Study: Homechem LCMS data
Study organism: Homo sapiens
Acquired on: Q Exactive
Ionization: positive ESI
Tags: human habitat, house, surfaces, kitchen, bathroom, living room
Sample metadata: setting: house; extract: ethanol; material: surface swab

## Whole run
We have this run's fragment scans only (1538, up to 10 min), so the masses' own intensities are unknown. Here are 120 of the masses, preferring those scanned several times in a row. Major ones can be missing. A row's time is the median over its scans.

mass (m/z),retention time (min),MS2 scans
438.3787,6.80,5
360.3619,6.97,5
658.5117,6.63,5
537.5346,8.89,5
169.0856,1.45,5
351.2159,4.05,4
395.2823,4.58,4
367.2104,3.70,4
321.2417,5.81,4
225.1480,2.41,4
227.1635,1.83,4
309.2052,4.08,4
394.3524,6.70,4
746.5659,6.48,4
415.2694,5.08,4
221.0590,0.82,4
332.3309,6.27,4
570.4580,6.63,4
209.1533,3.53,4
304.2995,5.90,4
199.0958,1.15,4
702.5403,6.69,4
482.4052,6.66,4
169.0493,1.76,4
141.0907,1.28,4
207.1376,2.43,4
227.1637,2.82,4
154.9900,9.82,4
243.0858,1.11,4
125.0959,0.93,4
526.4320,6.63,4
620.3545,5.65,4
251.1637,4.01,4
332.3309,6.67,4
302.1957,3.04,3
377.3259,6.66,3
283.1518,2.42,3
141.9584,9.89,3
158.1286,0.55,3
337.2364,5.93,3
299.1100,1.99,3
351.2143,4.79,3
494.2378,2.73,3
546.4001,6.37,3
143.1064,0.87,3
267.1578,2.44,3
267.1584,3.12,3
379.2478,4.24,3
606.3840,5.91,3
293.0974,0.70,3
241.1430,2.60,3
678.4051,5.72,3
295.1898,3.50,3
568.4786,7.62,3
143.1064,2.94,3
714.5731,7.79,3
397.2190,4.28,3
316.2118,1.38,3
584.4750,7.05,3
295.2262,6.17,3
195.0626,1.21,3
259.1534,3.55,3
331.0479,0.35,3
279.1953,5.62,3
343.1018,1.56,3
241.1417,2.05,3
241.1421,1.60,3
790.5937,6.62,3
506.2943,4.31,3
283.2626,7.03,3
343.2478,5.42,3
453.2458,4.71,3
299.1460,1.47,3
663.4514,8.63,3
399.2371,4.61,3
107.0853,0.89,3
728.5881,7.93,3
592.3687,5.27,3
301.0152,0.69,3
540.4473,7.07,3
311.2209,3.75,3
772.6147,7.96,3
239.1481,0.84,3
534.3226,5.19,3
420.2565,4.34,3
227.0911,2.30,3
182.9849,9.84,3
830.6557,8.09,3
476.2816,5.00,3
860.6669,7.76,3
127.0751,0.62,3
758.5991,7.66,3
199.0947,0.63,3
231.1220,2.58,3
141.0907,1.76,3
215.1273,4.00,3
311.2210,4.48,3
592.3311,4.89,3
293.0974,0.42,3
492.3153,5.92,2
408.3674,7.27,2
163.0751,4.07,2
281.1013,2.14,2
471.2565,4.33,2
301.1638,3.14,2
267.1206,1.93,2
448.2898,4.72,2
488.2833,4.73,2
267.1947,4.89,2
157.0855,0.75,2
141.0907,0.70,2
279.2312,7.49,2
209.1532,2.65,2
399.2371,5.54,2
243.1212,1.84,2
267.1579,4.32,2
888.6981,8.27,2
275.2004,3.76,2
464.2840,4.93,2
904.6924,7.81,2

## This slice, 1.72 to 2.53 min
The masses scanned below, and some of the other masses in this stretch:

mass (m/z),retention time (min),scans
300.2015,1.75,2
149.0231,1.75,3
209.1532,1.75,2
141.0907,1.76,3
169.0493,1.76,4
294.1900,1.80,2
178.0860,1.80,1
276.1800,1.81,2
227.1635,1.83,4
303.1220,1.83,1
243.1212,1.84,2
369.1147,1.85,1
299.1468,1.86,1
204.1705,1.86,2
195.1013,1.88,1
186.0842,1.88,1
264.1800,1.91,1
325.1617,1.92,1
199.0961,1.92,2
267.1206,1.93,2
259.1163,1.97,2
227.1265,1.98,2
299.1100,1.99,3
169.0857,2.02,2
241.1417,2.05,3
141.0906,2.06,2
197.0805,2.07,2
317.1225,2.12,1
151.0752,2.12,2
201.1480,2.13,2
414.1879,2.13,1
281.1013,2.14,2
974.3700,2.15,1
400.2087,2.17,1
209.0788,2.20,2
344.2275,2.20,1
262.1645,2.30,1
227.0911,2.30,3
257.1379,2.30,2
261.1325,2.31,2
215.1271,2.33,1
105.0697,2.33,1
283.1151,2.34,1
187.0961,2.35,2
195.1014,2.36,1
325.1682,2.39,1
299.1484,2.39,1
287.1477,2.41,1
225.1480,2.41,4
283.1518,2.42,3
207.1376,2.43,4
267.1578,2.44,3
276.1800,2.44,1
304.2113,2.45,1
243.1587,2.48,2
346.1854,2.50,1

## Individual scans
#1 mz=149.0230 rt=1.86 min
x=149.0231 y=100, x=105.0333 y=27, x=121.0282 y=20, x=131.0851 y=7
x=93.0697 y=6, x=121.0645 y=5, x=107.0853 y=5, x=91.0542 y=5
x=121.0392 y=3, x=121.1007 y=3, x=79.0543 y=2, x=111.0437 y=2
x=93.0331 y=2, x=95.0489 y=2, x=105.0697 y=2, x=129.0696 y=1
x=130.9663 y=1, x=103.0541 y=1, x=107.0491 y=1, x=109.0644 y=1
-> Ion formula C8H5O3+; adduct and structure open. (p = 1.00).
Assigned peaks:
93.0331: C6H5O+ (C2O2 lost)
105.0333: C7H5O+ (CO2 lost)
121.0282: C7H5O2+ (CO lost)
149.0231: C8H5O3+ (precursor)

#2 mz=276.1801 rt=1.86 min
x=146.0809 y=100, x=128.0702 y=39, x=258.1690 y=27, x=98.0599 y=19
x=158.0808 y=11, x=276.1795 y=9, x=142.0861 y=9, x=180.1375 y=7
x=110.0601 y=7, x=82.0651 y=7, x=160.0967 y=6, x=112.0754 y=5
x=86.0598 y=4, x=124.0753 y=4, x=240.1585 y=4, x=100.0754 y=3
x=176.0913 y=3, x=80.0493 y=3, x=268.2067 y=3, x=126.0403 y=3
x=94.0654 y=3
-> Ion formula C13H26NO5+; adduct and structure open. (p = 0.99).
Assigned peaks:
82.0651: C5H8N+ (C8H18O5 lost)
98.0599: C5H8NO+ (C8H18O4 lost)
110.0601: C6H8NO+
112.0754: C6H10NO+ (C7H16O4 lost)
128.0702: C6H10NO2+ (C7H16O3 lost)
142.0861: C7H12NO2+ (C6H14O3 lost)
146.0809: C6H12NO3+ (C7H14O2 lost)
158.0808: C7H12NO3+ (C6H14O2 lost)
160.0967: C7H14NO3+ (C6H12O2 lost)
180.1375: C11H18NO+
258.1690: C13H24NO4+ (H2O lost)
276.1795: C13H26NO5+ (precursor)

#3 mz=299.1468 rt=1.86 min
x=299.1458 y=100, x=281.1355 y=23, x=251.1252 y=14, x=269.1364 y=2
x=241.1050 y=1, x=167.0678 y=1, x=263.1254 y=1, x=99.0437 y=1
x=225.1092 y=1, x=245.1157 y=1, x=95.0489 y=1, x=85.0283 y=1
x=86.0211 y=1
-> Ion C13H24NaO6+, likely [M+Na]+ of C13H24O6; structure open. (p = 0.96).
Assigned peaks:
95.0489: C6H7O+
99.0437: C5H7O2+
167.0678: C7H12NaO3+ (C6H12O3 lost)
225.1092: C10H18NaO4+ (C3H6O2 lost)
241.1050: C10H18NaO5+ (C3H6O lost)
251.1252: C12H20NaO4+ (CH4O2 lost)
269.1364: C12H22NaO5+ (CH2O lost)
281.1355: C13H22NaO5+ (H2O lost)
299.1458: C13H24NaO6+ (precursor)

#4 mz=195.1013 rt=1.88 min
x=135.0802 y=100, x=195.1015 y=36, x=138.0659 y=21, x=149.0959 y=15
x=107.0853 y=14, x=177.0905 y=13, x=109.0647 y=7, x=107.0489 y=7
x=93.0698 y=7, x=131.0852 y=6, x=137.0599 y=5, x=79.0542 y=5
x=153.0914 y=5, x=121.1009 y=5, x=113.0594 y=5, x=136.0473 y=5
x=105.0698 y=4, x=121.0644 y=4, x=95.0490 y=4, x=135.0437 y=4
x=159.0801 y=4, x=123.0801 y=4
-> Ion formula C11H15O3+; adduct and structure open. (p = 1.00).
Assigned peaks:
79.0542: C6H7+ (C5H8O3 lost)
93.0698: C7H9+ (C4H6O3 lost)
105.0698: C8H9+ (C3H6O3 lost)
107.0489: C7H7O+ (C4H8O2 lost)
107.0853: C8H11+ (C3H4O3 lost)
109.0647: C7H9O+ (C4H6O2 lost)
113.0594: C6H9O2+ (C5H6O lost)
121.1009: C9H13+ (C2H2O3 lost)
131.0852: C10H11+ (CH2O2 + H2O lost)
137.0599: C8H9O2+ (C3H6O lost)
149.0959: C10H13O+ (CH2O2 lost)
153.0914: C9H13O2+ (C2H2O lost)
177.0905: C11H13O2+ (H2O lost)
195.1015: C11H15O3+ (precursor)

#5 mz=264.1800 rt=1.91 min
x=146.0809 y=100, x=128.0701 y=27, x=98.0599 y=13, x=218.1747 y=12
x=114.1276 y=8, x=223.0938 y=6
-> Tentative composition C12H26NO5+. (p = 0.57).
Assigned peaks:
98.0599: C5H8NO+
114.1276: C7H16N+ (C5H10O5 lost)
128.0701: C6H10NO2+
146.0809: C6H12NO3+ (C6H14O2 lost)
218.1747: C11H24NO3+ (CH2O2 lost)

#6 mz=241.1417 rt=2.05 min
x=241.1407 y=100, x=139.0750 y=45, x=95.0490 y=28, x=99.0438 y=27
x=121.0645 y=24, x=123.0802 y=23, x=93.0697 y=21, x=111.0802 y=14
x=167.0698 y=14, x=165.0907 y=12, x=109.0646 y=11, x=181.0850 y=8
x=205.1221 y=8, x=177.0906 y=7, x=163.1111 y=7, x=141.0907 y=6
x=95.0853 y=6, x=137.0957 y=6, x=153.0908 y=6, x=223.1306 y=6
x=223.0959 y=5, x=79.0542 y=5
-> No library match. Formula: undetermined. Precursor loses H2O to 223.1306. Fragments with one fitting formula: 163.1111 C11H15O+, 153.0908 C9H13O2+, 141.0907 C8H13O2+, 137.0957 C9H13O+, 123.0802 C8H11O+, 121.0645 C8H9O+, 111.0802 C7H11O+, 109.0646 C7H9O+, 99.0438 C5H7O2+, 95.0853 C7H11+, 95.0490 C6H7O+, 93.0697 C7H9+, 79.0542 C6H7+.

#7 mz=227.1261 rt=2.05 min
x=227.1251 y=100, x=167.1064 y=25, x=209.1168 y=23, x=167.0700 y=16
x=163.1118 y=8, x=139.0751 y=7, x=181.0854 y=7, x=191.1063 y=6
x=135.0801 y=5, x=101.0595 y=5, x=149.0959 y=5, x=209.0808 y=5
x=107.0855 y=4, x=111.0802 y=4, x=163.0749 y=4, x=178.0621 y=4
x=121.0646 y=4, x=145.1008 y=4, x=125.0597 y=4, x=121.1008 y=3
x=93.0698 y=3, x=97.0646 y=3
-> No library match. Formula: undetermined. Precursor loses H2O to 209.1168, 2 H2O to 191.1063, C2H6O to 181.0854. Fragments with one fitting formula: 163.1118 C11H15O+, 149.0959 C10H13O+, 125.0597 C7H9O2+, 121.1008 C9H13+, 121.0646 C8H9O+, 111.0802 C7H11O+, 107.0855 C8H11+, 101.0595 C5H9O2+, 97.0646 C6H9O+, 93.0698 C7H9+.

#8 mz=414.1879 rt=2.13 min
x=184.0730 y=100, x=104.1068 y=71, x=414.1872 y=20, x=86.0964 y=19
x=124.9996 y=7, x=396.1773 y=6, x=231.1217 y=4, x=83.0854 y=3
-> Tentatively the lipid LPC 8:1;O2 (C16H32NO9P, [M+H]+). (p = 0.68).
Assigned peaks:
86.0964: C5H12N+
104.1068: C5H14NO+
124.9996: C2H6O4P+
184.0730: C5H15NO4P+
231.1217: C11H19O5+ (C5H14NO4P lost)
396.1773: C16H31NO8P+ (H2O lost)
414.1872: C16H33NO9P+ (precursor)

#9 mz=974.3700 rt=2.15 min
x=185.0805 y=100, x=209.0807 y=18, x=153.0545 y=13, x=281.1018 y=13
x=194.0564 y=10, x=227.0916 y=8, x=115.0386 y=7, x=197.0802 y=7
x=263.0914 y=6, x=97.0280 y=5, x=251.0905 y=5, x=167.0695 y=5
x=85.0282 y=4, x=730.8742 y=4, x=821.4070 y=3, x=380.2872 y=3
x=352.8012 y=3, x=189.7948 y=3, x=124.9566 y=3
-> Tentative composition C40H64NO26+. (p = 0.67).
Assigned peaks:
97.0280: C5H5O2+
115.0386: C5H7O3+
153.0545: C8H9O3+
167.0695: C9H11O3+
185.0805: C9H13O4+
197.0802: C10H13O4+
209.0807: C11H13O4+
227.0916: C11H15O5+
251.0905: C13H15O5+
263.0914: C14H15O5+
281.1018: C14H17O6+

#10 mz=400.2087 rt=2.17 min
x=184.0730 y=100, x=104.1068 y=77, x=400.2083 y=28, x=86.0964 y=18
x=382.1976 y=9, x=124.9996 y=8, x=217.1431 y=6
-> Tentatively the lipid LPC 8:0;O (C16H34NO8P, [M+H]+). (p = 0.62).
Assigned peaks:
86.0964: C5H12N+
104.1068: C5H14NO+
124.9996: C2H6O4P+
184.0730: C5H15NO4P+
217.1431: C11H21O4+ (C5H14NO4P lost)
382.1976: C16H33NO7P+ (H2O lost)
400.2083: C16H35NO8P+ (precursor)

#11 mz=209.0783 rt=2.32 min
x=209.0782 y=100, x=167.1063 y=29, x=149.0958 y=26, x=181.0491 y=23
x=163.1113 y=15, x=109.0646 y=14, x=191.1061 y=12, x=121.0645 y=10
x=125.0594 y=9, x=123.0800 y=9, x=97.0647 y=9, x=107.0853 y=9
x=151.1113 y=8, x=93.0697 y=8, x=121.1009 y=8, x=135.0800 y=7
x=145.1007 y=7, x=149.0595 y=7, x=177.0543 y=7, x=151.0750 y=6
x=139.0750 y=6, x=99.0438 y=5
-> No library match. Formula: undetermined. Fragments with one fitting formula: 125.0594 C7H9O2+, 123.0800 C8H11O+, 109.0646 C7H9O+, 107.0853 C8H11+, 99.0438 C5H7O2+, 97.0647 C6H9O+, 93.0697 C7H9+.

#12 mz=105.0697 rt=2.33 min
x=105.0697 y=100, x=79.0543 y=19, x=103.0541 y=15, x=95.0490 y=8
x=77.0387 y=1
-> Ion formula C8H9+; adduct and structure open.

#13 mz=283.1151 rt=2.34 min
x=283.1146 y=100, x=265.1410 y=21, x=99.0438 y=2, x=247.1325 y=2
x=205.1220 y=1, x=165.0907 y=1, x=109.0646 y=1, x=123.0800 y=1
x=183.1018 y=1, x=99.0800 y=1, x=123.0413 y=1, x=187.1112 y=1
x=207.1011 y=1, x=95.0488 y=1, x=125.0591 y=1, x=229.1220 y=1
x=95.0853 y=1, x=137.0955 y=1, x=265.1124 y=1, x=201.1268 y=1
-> Ion formula C12H20NaO6+; adduct and structure open. A better scan would help confirm this.

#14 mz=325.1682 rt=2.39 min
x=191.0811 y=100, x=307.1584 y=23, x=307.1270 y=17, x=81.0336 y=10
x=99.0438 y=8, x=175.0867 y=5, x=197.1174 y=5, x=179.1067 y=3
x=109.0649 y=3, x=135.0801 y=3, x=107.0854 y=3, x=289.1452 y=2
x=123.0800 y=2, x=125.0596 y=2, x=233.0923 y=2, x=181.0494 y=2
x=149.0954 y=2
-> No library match. Candidate ion formulas, none certain: C15H25N4O2S+, score 0.53. If right, neutral C15H24N4O2S, [M+H]+. If C15H25N4O2S+: fragments: 307.1584 C15H23N4OS+, 191.0811 C10H11N2O2+, 175.0867 C10H11N2O+, 99.0438 C5H7O2+, 81.0336 C5H5O+. Precursor loses H2O to 307.1584.

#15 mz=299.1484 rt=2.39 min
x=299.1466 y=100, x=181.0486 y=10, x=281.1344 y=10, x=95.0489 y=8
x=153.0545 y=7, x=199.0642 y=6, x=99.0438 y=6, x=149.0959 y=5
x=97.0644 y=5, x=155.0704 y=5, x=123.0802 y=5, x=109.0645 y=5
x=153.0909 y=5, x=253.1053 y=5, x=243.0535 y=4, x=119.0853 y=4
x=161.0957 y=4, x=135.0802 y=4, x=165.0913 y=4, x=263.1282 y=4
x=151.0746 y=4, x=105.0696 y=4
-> Tentative composition C15H23O6+. A better scan would help confirm this. (p = 0.81).
Candidates for C15H22O6 [M+H]+, with the chance of each:
COC(OC(C)=O)C1(C)C(=O)CC(=O)C(C)C2CCC1O2 (0.10)
other (0.90)
Assigned peaks:
95.0489: C6H7O+
97.0644: C6H9O+
99.0438: C5H7O2+
105.0696: C8H9+ (C7H14O6 lost)
109.0645: C7H9O+ (C8H14O5 lost)
119.0853: C9H11+ (C6H12O6 lost)
123.0802: C8H11O+ (C7H12O5 lost)
149.0959: C10H13O+ (C5H10O5 lost)
151.0746: C9H11O2+ (C6H12O4 lost)
153.0545: C8H9O3+ (C7H14O3 lost)
153.0909: C9H13O2+ (C6H10O4 lost)
155.0704: C8H11O3+ (C7H12O3 lost)
161.0957: C11H13O+ (C4H10O5 lost)
165.0913: C10H13O2+ (C5H10O4 lost)
181.0486: C9H9O4+ (C6H14O2 lost)
263.1282: C15H19O4+ (2 H2O lost)
299.1466: C15H23O6+ (precursor)

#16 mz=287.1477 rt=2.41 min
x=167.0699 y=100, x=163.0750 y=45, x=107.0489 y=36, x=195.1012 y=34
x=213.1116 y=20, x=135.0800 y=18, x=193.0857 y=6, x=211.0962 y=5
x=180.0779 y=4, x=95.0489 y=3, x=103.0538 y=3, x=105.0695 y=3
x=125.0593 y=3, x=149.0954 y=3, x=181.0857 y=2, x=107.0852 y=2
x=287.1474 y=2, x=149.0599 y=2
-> [M+H]+ of C14H22O6; best candidate, uncertain: COc1cc(CCCO)cc(OC)c1OC(CO)CO. (p = 0.67).
Candidates for C14H22O6 [M+H]+, with the chance of each:
COc1cc(CCCO)cc(OC)c1OC(CO)CO (0.67)
other (0.33)
Assigned peaks:
107.0489: C7H7O+ (C7H16O5 lost)
167.0699: C9H11O3+ (C5H12O3 lost)
193.0857: C11H13O3+
195.1012: C11H15O3+ (C3H8O3 lost)
211.0962: C11H15O4+ (C3H8O2 lost)
213.1116: C11H17O4+ (C3H6O2 lost)
287.1474: C14H23O6+ (precursor)

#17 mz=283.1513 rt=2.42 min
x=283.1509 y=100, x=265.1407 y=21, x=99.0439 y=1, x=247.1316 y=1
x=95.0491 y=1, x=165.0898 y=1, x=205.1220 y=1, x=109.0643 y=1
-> Ion C13H24NaO5+, likely [M+Na]+ of C13H24O5; structure open. (p = 0.81).
Assigned peaks:
99.0439: C5H7O2+ (C8H17NaO3 lost)
265.1407: C13H22NaO4+ (H2O lost)
283.1509: C13H24NaO5+ (precursor)

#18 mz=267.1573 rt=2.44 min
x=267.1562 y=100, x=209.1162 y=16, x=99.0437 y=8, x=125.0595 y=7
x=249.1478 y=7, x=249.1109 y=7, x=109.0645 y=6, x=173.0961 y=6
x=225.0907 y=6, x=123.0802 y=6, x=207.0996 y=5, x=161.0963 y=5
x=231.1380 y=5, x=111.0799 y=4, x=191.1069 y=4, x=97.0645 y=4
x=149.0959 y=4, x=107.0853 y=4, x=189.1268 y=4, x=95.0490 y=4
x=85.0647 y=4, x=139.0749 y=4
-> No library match. Formula: undetermined. Precursor loses H2O to 249.1478. Fragments with one fitting formula: 149.0959 C10H13O+, 125.0595 C7H9O2+, 123.0802 C8H11O+, 111.0799 C7H11O+, 109.0645 C7H9O+, 107.0853 C8H11+, 99.0437 C5H7O2+, 97.0645 C6H9O+, 95.0490 C6H7O+, 85.0647 C5H9O+.

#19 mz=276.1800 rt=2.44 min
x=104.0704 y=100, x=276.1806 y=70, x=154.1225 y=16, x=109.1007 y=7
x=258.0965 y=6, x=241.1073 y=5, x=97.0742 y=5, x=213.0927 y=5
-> Tentative composition C13H26NO5+. (p = 0.80).
Assigned peaks:
104.0704: C4H10NO2+ (C9H16O3 lost)
109.1007: C8H13+ (C5H13NO5 lost)
154.1225: C9H16NO+ (C4H10O4 lost)
276.1806: C13H26NO5+ (precursor)

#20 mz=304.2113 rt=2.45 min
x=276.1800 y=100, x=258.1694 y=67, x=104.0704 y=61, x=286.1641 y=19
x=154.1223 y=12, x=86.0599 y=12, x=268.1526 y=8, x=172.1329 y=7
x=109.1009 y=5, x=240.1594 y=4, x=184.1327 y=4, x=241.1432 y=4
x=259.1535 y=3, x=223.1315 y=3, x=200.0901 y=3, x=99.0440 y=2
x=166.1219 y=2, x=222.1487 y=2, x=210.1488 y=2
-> Tentatively the lipid CAR 8:0;O (C15H29NO5, [M+H]+). A better scan would help confirm this. (p = 0.63).
Assigned peaks:
86.0599: C4H8NO+
104.0704: C4H10NO2+
109.1009: C8H13+ (C7H17NO5 lost)
154.1223: C9H16NO+ (C6H14O4 lost)
172.1329: C9H18NO2+ (C6H12O3 lost)
240.1594: C13H22NO3+
258.1694: C13H24NO4+ (C2H6O lost)
276.1800: C13H26NO5+ (C2H4 lost)

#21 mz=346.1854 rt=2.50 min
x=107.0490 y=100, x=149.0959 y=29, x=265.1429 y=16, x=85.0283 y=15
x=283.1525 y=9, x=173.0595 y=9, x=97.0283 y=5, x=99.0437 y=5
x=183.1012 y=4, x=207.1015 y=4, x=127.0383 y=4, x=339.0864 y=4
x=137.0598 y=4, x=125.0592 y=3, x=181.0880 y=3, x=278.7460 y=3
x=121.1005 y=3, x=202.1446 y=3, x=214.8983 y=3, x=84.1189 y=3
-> Tentatively Rhododendrin, CC(CCc1ccc(O)cc1)OC1OC(CO)C(O)C(O)C1O or a related isomer (C16H24O7, [M+NH4]+). (p = 0.56).
Assigned peaks:
85.0283: C4H5O2+
97.0283: C5H5O2+
99.0437: C5H7O2+
107.0490: C7H7O+
149.0959: C10H13O+ (C6H15NO6 lost)
173.0595: C11H9O2+
183.1012: C10H15O3+ (C6H13NO4 lost)
265.1429: C15H21O4+
283.1525: C15H23O5+ (CH5NO2 lost)

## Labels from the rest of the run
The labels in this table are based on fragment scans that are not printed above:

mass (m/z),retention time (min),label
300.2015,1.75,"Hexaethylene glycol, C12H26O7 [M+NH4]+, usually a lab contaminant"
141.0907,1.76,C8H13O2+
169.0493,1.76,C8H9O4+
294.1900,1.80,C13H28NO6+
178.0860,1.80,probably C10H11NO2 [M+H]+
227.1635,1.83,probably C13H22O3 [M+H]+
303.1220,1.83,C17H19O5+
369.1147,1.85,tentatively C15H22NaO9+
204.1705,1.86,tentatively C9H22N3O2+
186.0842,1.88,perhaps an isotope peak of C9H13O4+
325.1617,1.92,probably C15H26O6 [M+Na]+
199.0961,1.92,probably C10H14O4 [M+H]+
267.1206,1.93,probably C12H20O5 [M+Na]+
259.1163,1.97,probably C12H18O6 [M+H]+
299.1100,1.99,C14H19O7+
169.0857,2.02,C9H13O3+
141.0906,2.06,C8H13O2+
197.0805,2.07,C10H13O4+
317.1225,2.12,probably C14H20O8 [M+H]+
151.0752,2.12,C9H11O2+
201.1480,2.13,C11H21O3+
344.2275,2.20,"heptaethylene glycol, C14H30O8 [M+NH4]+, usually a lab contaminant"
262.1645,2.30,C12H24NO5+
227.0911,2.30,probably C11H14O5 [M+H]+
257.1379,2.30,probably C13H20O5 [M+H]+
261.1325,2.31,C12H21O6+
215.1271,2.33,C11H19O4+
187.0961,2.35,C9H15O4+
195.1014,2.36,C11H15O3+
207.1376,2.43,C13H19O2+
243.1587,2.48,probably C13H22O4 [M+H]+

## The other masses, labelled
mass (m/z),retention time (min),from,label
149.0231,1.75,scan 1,C8H5O3+
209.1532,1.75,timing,probably [M+H-H2O]+ of the molecule that gives 227.1635 (C13H22O3)
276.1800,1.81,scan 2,C13H26NO5+
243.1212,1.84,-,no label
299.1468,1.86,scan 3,probably C13H24O6 [M+Na]+
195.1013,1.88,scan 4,C11H15O3+
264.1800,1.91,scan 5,tentatively C12H26NO5+
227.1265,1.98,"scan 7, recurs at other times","no label (perhaps background, or a peak's tail)"
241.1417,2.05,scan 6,no label
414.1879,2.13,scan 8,"tentatively LPC 8:1;O2, C16H32NO9P [M+H]+"
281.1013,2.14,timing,probably [M+H-2H2O]+ of the molecule that gives 317.1225 (C14H20O8)
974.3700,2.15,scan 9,tentatively C40H64NO26+
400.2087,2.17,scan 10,"tentatively LPC 8:0;O, C16H34NO8P [M+H]+"
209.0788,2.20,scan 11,no label
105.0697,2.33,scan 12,probably C8H9+
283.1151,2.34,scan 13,probably C12H20NaO6+
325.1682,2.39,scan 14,no label
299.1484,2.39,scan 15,tentatively C15H23O6+
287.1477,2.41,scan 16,"tentatively COc1cc(CCCO)cc(OC)c1OC(CO)CO, C14H22O6 [M+H]+"
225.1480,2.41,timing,probably [M+H-H2O]+ of the molecule that gives 243.1587 (C13H22O4)
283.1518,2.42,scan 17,probably C13H24O5 [M+Na]+
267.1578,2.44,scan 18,no label
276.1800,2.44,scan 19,tentatively C13H26NO5+
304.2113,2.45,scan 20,"tentatively CAR 8:0;O, C15H29NO5 [M+H]+"
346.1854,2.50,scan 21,"tentatively Rhododendrin or an isomer, C16H24O7 [M+NH4]+"

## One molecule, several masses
- At 1.83 min, 2 masses probably come from one molecule, C13H22O3: 227.1635 [M+H]+ and 209.1532 [M+H-H2O]+.
- At 2.12 min, 2 masses probably come from one molecule, C14H20O8: 317.1225 [M+H]+ and 281.1013 [M+H-2H2O]+.
- At 2.48 min, 2 masses probably come from one molecule, C13H22O4: 243.1587 [M+H]+ and 225.1480 [M+H-H2O]+.